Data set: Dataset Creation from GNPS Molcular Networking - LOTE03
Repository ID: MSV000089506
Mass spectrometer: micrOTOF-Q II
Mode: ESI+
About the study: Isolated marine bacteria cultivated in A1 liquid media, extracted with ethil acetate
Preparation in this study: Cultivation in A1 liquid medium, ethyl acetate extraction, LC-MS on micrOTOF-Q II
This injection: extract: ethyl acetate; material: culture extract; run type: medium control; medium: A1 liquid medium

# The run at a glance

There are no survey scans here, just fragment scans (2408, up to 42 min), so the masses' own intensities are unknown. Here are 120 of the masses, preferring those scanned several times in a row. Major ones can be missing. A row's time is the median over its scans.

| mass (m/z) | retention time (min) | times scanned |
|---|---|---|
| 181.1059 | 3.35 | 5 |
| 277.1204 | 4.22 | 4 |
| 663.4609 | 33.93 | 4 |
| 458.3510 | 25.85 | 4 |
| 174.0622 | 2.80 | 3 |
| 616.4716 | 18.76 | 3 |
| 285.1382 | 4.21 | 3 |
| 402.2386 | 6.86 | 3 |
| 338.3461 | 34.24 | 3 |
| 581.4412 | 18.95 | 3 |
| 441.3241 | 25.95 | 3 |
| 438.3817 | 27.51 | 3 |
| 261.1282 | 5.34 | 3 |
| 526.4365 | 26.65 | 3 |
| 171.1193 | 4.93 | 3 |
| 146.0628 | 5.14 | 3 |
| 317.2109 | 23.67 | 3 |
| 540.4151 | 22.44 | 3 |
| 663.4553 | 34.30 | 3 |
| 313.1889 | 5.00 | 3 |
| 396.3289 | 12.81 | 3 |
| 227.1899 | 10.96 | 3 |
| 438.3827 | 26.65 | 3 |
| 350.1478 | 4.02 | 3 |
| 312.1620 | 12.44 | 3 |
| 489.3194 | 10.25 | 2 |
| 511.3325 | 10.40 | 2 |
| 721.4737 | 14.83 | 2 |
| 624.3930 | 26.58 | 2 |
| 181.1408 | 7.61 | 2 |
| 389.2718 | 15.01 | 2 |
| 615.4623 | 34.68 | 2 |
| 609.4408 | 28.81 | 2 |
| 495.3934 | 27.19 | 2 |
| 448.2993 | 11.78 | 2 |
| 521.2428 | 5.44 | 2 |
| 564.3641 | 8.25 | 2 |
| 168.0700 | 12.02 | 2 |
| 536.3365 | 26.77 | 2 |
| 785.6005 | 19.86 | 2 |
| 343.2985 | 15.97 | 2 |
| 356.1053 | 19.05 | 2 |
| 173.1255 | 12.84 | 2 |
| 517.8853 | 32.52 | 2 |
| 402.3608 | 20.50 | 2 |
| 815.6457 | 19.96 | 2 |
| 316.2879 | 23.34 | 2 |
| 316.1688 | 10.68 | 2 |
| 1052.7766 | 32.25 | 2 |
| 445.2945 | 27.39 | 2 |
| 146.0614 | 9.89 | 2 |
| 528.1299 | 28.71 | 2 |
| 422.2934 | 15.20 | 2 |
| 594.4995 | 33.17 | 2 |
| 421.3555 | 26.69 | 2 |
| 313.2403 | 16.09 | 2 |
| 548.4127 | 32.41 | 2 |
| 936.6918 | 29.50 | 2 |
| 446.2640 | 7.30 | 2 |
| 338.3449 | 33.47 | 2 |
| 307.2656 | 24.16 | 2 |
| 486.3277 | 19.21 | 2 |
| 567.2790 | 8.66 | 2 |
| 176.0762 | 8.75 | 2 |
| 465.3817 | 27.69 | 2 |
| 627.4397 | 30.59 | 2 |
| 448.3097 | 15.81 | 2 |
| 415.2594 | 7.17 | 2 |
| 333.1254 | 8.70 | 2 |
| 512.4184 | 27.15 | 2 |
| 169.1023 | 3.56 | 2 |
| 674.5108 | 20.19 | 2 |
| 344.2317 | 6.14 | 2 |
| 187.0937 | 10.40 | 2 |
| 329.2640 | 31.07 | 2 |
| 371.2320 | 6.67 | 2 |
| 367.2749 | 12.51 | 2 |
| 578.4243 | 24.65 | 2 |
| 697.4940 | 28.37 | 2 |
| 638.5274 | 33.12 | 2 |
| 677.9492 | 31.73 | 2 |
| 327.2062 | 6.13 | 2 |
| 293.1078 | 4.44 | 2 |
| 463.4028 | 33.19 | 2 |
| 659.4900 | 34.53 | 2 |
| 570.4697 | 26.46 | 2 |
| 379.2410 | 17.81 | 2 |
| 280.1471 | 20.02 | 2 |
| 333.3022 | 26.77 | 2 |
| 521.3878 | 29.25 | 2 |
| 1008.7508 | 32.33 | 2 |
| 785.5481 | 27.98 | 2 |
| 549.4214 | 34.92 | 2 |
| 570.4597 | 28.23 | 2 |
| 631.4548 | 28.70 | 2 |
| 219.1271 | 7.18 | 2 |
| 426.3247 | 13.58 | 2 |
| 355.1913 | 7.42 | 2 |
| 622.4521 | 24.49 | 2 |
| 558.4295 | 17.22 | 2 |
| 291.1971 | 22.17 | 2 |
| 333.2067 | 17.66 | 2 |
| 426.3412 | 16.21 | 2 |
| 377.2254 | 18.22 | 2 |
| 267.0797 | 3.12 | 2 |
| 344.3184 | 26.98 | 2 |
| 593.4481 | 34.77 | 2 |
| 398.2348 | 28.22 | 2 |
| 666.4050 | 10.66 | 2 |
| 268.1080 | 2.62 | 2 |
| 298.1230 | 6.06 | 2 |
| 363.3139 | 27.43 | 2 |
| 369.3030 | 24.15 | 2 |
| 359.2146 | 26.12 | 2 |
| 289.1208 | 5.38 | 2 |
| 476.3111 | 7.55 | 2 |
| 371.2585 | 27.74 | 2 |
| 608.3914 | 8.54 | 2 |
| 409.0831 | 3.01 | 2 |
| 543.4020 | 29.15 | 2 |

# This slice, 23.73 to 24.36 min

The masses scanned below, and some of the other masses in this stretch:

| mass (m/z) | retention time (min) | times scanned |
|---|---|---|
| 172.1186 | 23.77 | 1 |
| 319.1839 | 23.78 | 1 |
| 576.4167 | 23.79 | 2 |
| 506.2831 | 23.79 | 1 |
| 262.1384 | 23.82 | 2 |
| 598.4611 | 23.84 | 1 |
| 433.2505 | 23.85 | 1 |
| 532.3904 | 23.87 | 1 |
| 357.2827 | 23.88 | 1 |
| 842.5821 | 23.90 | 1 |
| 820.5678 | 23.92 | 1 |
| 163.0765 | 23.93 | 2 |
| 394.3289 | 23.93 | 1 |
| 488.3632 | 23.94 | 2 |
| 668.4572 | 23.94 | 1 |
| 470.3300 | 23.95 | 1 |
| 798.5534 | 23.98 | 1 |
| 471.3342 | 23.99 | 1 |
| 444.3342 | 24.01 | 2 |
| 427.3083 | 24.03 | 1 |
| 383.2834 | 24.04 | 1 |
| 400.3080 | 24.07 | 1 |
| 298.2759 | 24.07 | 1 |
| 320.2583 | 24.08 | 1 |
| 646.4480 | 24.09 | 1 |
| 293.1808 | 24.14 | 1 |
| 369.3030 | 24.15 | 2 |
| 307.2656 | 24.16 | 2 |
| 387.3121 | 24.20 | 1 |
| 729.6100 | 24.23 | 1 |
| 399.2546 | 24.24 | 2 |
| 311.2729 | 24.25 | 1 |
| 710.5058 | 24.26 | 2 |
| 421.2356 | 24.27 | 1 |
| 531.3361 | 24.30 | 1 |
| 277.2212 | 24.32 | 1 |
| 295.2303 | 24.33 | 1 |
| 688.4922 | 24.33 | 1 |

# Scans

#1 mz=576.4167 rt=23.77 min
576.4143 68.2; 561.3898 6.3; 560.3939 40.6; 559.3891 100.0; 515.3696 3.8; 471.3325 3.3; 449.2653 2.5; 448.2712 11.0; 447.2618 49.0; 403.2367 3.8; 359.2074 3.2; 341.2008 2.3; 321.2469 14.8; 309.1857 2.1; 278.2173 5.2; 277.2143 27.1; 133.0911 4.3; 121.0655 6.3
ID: Ion formula probably C30H58NO9+. The call may need more than this one scan.

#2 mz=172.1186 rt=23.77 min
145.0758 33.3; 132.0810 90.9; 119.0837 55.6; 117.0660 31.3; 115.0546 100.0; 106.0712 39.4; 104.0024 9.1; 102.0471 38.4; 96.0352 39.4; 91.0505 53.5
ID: Unassigned.

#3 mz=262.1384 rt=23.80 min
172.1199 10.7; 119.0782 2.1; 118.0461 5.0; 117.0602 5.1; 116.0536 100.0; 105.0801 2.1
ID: Candidate ion formulas, none certain: C14H20N3S+, score 0.22.

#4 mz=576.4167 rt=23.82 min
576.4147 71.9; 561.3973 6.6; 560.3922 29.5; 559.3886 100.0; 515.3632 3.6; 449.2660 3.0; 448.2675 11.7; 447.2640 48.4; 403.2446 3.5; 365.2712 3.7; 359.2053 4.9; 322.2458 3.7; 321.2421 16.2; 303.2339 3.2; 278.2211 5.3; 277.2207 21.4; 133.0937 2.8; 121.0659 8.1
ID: Ion formula probably C30H58NO9+. The call may need more than this one scan.

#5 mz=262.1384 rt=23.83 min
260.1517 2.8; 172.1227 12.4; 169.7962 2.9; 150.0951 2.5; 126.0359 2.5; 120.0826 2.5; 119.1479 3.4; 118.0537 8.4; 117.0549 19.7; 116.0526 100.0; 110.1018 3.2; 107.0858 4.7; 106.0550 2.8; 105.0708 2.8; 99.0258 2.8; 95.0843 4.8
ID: Candidate ion formulas, none certain: C14H20N3S+, score 0.09.

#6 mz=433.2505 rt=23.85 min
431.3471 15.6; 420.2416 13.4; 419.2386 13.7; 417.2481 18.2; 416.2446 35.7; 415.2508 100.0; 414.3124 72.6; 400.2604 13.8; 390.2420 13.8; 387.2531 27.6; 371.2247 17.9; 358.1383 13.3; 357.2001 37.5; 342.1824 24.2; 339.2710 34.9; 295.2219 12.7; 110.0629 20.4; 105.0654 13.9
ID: Precursor loses HNCO to 390.2420, C3H9NO2 to 342.1824. Low-mass fragments fit 105.0654 C3H9N2O2+.

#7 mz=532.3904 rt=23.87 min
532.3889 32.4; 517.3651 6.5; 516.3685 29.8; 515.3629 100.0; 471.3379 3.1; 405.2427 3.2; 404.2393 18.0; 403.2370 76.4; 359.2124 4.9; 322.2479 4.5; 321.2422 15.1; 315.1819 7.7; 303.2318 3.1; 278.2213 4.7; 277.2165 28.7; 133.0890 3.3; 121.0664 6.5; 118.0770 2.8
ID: Composition C28H54NO8+; not identified further.

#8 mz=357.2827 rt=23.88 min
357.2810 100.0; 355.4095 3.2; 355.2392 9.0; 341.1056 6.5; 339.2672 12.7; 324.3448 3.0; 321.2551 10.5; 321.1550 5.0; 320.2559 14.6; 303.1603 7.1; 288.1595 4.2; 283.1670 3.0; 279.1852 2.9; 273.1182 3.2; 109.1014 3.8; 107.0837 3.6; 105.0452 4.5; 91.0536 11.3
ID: Ion formula probably C24H37O2+.

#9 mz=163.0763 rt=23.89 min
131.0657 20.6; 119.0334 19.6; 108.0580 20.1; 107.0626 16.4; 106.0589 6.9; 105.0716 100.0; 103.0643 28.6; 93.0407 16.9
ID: Ion formula probably C10H11O2+. This scan alone may not settle the call. Much of the strong signal is not assigned to this ion.

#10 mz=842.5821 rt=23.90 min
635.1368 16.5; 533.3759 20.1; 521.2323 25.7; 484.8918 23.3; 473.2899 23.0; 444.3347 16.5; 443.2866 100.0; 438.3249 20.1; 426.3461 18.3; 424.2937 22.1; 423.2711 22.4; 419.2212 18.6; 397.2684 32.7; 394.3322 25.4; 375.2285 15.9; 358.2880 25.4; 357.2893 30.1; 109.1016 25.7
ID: Ion formula probably C42H85NO13P+. Estimated probability 0.58.
Peaks:
- 109.1016 = C8H13+
- 375.2285 = C19H36O5P+
- 394.3322 = C24H44NO3+
- 423.2711 = C31H35O+
- 424.2937 = C20H42NO8+
- 438.3249 = C25H44NO5+
- 444.3347 = C24H46NO6+
- 473.2899 = C21H46O9P+

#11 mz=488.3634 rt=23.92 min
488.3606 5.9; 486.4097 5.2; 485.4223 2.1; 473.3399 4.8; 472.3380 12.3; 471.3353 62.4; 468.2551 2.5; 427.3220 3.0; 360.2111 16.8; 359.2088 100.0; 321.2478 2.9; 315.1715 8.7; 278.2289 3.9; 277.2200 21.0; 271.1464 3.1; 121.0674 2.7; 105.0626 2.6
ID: Precursor loses NH3 to 471.3353.

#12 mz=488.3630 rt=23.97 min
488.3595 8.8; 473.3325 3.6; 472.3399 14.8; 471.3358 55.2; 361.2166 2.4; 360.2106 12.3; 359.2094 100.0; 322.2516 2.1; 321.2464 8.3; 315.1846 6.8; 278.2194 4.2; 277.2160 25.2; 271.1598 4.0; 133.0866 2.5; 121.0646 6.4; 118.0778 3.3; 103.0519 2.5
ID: [M+NH4]+ of C26H46O7, probably CC(C)(C)CC(C)(C)c1ccc(OCCOCCOCCOCCOCCOCCO)cc1. Estimated probability 0.73. Class: Benzene and substituted derivatives.
Peaks:
- 121.0646 = C8H9O+
- 359.2094 = C18H31O7+ (loss of C8H19N)
- 471.3358 = C26H47O7+ (loss of NH3)
- 488.3595 = C26H50NO7+ (precursor)
Candidates for C26H46O7 [M+NH4]+, with the chance of each:
- CC(C)(C)CC(C)(C)c1ccc(OCCOCCOCCOCCOCCOCCO)cc1 (73%)
- something else (27%)

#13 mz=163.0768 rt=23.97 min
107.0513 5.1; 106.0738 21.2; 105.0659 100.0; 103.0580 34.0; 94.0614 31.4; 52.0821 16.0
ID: Likely formula C10H10O2 ([M+H]+, ion C10H11O2+). Much of the strong signal is not assigned to this ion.

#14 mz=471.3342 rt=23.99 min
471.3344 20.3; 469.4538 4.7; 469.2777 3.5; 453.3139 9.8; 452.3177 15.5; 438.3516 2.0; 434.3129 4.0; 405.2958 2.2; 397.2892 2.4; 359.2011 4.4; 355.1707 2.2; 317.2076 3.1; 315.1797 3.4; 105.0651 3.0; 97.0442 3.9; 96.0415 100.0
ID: Comes out with scan 12, and together they fit one molecule, C26H46O7, as [M+NH4]+ there and [M+H]+ here. The ion is then C26H47O7+.

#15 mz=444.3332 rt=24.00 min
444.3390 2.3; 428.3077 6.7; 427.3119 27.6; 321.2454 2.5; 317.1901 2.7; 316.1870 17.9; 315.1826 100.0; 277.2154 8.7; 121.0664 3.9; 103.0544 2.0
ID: [M+NH4]+ of C24H42O6, probably CC(C)(C)CC(C)(C)c1ccc(OCCOCCOCCOCCOCCO)cc1. Estimated probability 0.74.
Peaks:
- 315.1826 = C16H27O6+ (loss of C8H19N)
Candidates for C24H42O6 [M+NH4]+, with the chance of each:
- CC(C)(C)CC(C)(C)c1ccc(OCCOCCOCCOCCOCCO)cc1 (74%)
- something else (26%)

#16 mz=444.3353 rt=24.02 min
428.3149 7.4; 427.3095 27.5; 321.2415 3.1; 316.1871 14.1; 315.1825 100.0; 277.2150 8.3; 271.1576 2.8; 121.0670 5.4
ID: [M+NH4]+ of C24H42O6, probably CC(C)(C)CC(C)(C)c1ccc(OCCOCCOCCOCCOCCO)cc1. Estimated probability 0.74.
Peaks:
- 315.1825 = C16H27O6+ (loss of C8H19N)
Candidates for C24H42O6 [M+NH4]+, with the chance of each:
- CC(C)(C)CC(C)(C)c1ccc(OCCOCCOCCOCCOCCO)cc1 (74%)
- something else (26%)

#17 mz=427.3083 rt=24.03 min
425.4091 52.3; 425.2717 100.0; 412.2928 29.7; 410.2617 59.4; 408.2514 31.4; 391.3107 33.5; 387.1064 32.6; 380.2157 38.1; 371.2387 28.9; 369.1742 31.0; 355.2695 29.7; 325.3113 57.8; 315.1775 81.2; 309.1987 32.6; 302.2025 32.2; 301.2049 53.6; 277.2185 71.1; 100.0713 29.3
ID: Comes out with scan 15, and together they fit one molecule, C24H42O6, as [M+NH4]+ there and [M+H]+ here. So this ion is probably C24H43O6+.

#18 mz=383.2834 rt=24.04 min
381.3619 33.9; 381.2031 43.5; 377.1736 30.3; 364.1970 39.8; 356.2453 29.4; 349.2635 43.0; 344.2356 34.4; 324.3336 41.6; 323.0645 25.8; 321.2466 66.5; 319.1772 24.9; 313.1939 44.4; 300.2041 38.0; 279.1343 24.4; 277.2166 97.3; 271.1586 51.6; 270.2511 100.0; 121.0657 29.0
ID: Low-mass fragments fit 121.0657 C8H9O+.

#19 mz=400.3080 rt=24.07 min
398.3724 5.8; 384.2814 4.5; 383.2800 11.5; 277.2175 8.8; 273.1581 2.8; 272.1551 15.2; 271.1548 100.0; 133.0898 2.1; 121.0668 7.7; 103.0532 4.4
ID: Precursor loses NH3 to 383.2800. Candidate ion formulas, none certain: C22H42NO5+, score 0.64. Top candidate: [M+NH4]+ of C22H38O5. Assuming C22H42NO5+: assigned ions: 383.2800 C22H39O5+, 271.1548 C14H23O5+, 103.0532 C8H7+.

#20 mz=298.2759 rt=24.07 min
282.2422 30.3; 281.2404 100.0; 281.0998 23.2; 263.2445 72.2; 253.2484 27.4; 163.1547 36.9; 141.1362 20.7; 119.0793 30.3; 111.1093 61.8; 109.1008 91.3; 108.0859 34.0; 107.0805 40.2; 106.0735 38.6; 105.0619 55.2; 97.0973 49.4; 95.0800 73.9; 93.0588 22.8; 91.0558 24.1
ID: Ion formula probably C18H36NO2+. Much of the strong signal is not assigned to this ion.

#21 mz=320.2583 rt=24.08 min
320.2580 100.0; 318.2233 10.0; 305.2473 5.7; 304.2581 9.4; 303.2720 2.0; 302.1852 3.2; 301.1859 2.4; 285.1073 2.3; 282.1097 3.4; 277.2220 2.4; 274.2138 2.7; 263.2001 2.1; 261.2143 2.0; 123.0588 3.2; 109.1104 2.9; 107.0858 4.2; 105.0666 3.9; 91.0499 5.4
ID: Ion formula probably C18H35NNaO2+. Another ion of the same compound would help confirm this.

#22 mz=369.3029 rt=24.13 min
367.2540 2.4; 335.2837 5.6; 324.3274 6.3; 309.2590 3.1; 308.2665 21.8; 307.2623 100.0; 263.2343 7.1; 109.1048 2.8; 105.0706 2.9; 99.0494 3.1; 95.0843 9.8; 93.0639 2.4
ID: Candidate ion formulas, none certain: C22H41O4+, score 0.13.

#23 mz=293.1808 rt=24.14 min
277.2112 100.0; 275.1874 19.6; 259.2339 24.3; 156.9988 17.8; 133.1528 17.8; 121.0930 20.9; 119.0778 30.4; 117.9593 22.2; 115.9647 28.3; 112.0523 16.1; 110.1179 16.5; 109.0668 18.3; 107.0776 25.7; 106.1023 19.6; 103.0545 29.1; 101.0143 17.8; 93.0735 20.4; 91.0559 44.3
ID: Unassigned.

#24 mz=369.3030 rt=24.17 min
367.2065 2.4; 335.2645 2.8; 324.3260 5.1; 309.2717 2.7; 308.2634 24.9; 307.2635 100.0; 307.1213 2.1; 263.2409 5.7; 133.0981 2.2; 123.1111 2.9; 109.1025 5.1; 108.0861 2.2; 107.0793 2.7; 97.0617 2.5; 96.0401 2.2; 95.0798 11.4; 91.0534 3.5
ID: Low-mass fragments fit 109.1025 C8H13+. Candidate ion formulas, none certain: C22H41O4+, score 0.33.

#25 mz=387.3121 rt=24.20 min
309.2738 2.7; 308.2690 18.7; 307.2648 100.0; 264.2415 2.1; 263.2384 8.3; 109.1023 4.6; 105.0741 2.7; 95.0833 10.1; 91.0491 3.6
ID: Candidate ion formulas, none certain: C22H43O5+, score 0.40.

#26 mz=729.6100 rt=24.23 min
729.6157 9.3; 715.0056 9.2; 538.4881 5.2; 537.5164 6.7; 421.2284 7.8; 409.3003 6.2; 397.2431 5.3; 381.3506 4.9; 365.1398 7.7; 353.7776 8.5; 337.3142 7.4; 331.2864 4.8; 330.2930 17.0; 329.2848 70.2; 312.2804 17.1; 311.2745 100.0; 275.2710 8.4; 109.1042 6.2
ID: Ion formula probably C46H81O6+. Estimated probability 0.81.
Peaks:
- 311.2745 = C23H35+
- 329.2848 = C23H37O+
- 330.2930 = C23H38O+•
- 381.3506 = C28H45+
Candidates for C46H80O6 [M+H]+, with the chance of each:
- CCCCCCCCCC(=O)OCC(COC(=O)CCCC1CCC2C3CCC4CCCCC4(C)C3CCC12C)OC(=O)CCCCCCCCC (14%)
- something else (86%)

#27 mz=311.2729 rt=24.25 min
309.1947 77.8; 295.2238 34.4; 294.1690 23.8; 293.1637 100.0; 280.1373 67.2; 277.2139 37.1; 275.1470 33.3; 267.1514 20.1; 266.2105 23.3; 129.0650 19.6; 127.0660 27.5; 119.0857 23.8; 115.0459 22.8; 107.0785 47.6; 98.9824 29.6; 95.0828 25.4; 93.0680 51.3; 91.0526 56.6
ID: Low-mass fragments fit 119.0857 C9H11+.

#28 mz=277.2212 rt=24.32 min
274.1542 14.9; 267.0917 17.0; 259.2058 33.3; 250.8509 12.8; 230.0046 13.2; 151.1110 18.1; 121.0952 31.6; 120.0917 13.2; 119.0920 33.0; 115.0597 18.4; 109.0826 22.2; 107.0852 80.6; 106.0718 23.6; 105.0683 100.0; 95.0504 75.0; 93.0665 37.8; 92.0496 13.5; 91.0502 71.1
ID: No annotation.

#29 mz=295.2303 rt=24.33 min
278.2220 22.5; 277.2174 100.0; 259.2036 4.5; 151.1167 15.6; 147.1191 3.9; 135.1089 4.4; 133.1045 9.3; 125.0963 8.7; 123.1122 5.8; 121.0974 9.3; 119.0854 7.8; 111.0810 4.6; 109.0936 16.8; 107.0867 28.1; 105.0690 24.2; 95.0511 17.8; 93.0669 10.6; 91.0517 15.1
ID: Composition C18H31O3+; not identified further. Estimated probability 1.00.
Peaks:
- 105.0690 = C8H9+ (loss of C10H22O3)
- 107.0867 = C8H11+ (loss of C10H20O3)
- 111.0810 = C7H11O+ (loss of C11H20O2)
- 119.0854 = C9H11+ (loss of C9H20O3)
- 125.0963 = C8H13O+ (loss of C10H18O2)
- 277.2174 = C18H29O2+ (loss of H2O)

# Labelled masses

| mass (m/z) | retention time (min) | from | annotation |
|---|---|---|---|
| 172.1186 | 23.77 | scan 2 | unknown |
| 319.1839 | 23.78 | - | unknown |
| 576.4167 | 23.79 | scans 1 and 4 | tentatively C30H58NO9+, in a PEG-type series, so probably a contaminant |
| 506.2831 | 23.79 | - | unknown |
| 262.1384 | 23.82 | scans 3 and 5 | unknown |
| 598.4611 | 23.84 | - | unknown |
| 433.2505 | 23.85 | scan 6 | unknown |
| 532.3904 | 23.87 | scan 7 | probably C28H54NO8+, in a PEG-type series, so probably a contaminant |
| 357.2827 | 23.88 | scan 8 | tentatively C24H37O2+ |
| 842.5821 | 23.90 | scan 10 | tentatively C42H85NO13P+ |
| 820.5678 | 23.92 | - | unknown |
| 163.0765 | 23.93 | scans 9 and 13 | probably C10H10O2 [M+H]+ (the spectrum may be mixed) |
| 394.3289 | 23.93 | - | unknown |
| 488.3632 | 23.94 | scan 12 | likely CC(C)(C)CC(C)(C)c1ccc(OCCOCCOCCOCCOCCOCCO)cc1, C26H46O7 [M+NH4]+, usually a lab contaminant |
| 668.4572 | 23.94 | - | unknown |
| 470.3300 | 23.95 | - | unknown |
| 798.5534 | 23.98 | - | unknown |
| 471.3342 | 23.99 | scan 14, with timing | probably [M+H]+ of the molecule that gives 488.3632 (C26H46O7), usually a lab contaminant |
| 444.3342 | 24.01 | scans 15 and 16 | likely CC(C)(C)CC(C)(C)c1ccc(OCCOCCOCCOCCOCCO)cc1, C24H42O6 [M+NH4]+, usually a lab contaminant |
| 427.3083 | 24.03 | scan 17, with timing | probably [M+H]+ of the molecule that gives 444.3342 (likely CC(C)(C)CC(C)(C)c1ccc(OCCOCCOCCOCCOCCO)cc1), usually a lab contaminant |
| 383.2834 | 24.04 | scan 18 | unknown |
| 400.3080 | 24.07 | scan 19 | unknown |
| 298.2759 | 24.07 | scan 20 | tentatively C18H36NO2+ (the spectrum may be mixed) |
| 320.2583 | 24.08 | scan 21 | tentatively C18H35NNaO2+ |
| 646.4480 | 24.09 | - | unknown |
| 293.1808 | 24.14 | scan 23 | unknown |
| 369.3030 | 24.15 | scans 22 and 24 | unknown |
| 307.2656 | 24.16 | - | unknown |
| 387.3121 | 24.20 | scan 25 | unknown |
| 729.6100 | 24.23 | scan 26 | tentatively C46H81O6+ |
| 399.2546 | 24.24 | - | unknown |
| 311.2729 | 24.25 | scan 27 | unknown |
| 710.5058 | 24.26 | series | likely an ethoxylated polymer, in a series with steps of C2H4O |
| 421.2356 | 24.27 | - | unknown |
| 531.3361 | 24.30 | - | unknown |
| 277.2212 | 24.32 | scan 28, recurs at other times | unknown (perhaps background, or a peak's tail) |
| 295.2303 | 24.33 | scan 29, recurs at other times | C18H31O3+ (perhaps background, or a peak's tail) |
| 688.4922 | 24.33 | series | likely an ethoxylated polymer, in a series with steps of C2H4O |

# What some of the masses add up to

- At 23.94 min, 2 masses probably come from one molecule, likely CC(C)(C)CC(C)(C)c1ccc(OCCOCCOCCOCCOCCOCCO)cc1 (C26H46O7), usually a lab contaminant: 488.3632 [M+NH4]+ and 471.3342 [M+H]+.
- At 24.01 min, 2 masses probably come from one molecule, likely CC(C)(C)CC(C)(C)c1ccc(OCCOCCOCCOCCOCCO)cc1 (C24H42O6), usually a lab contaminant: 444.3342 [M+NH4]+ and 427.3083 [M+H]+.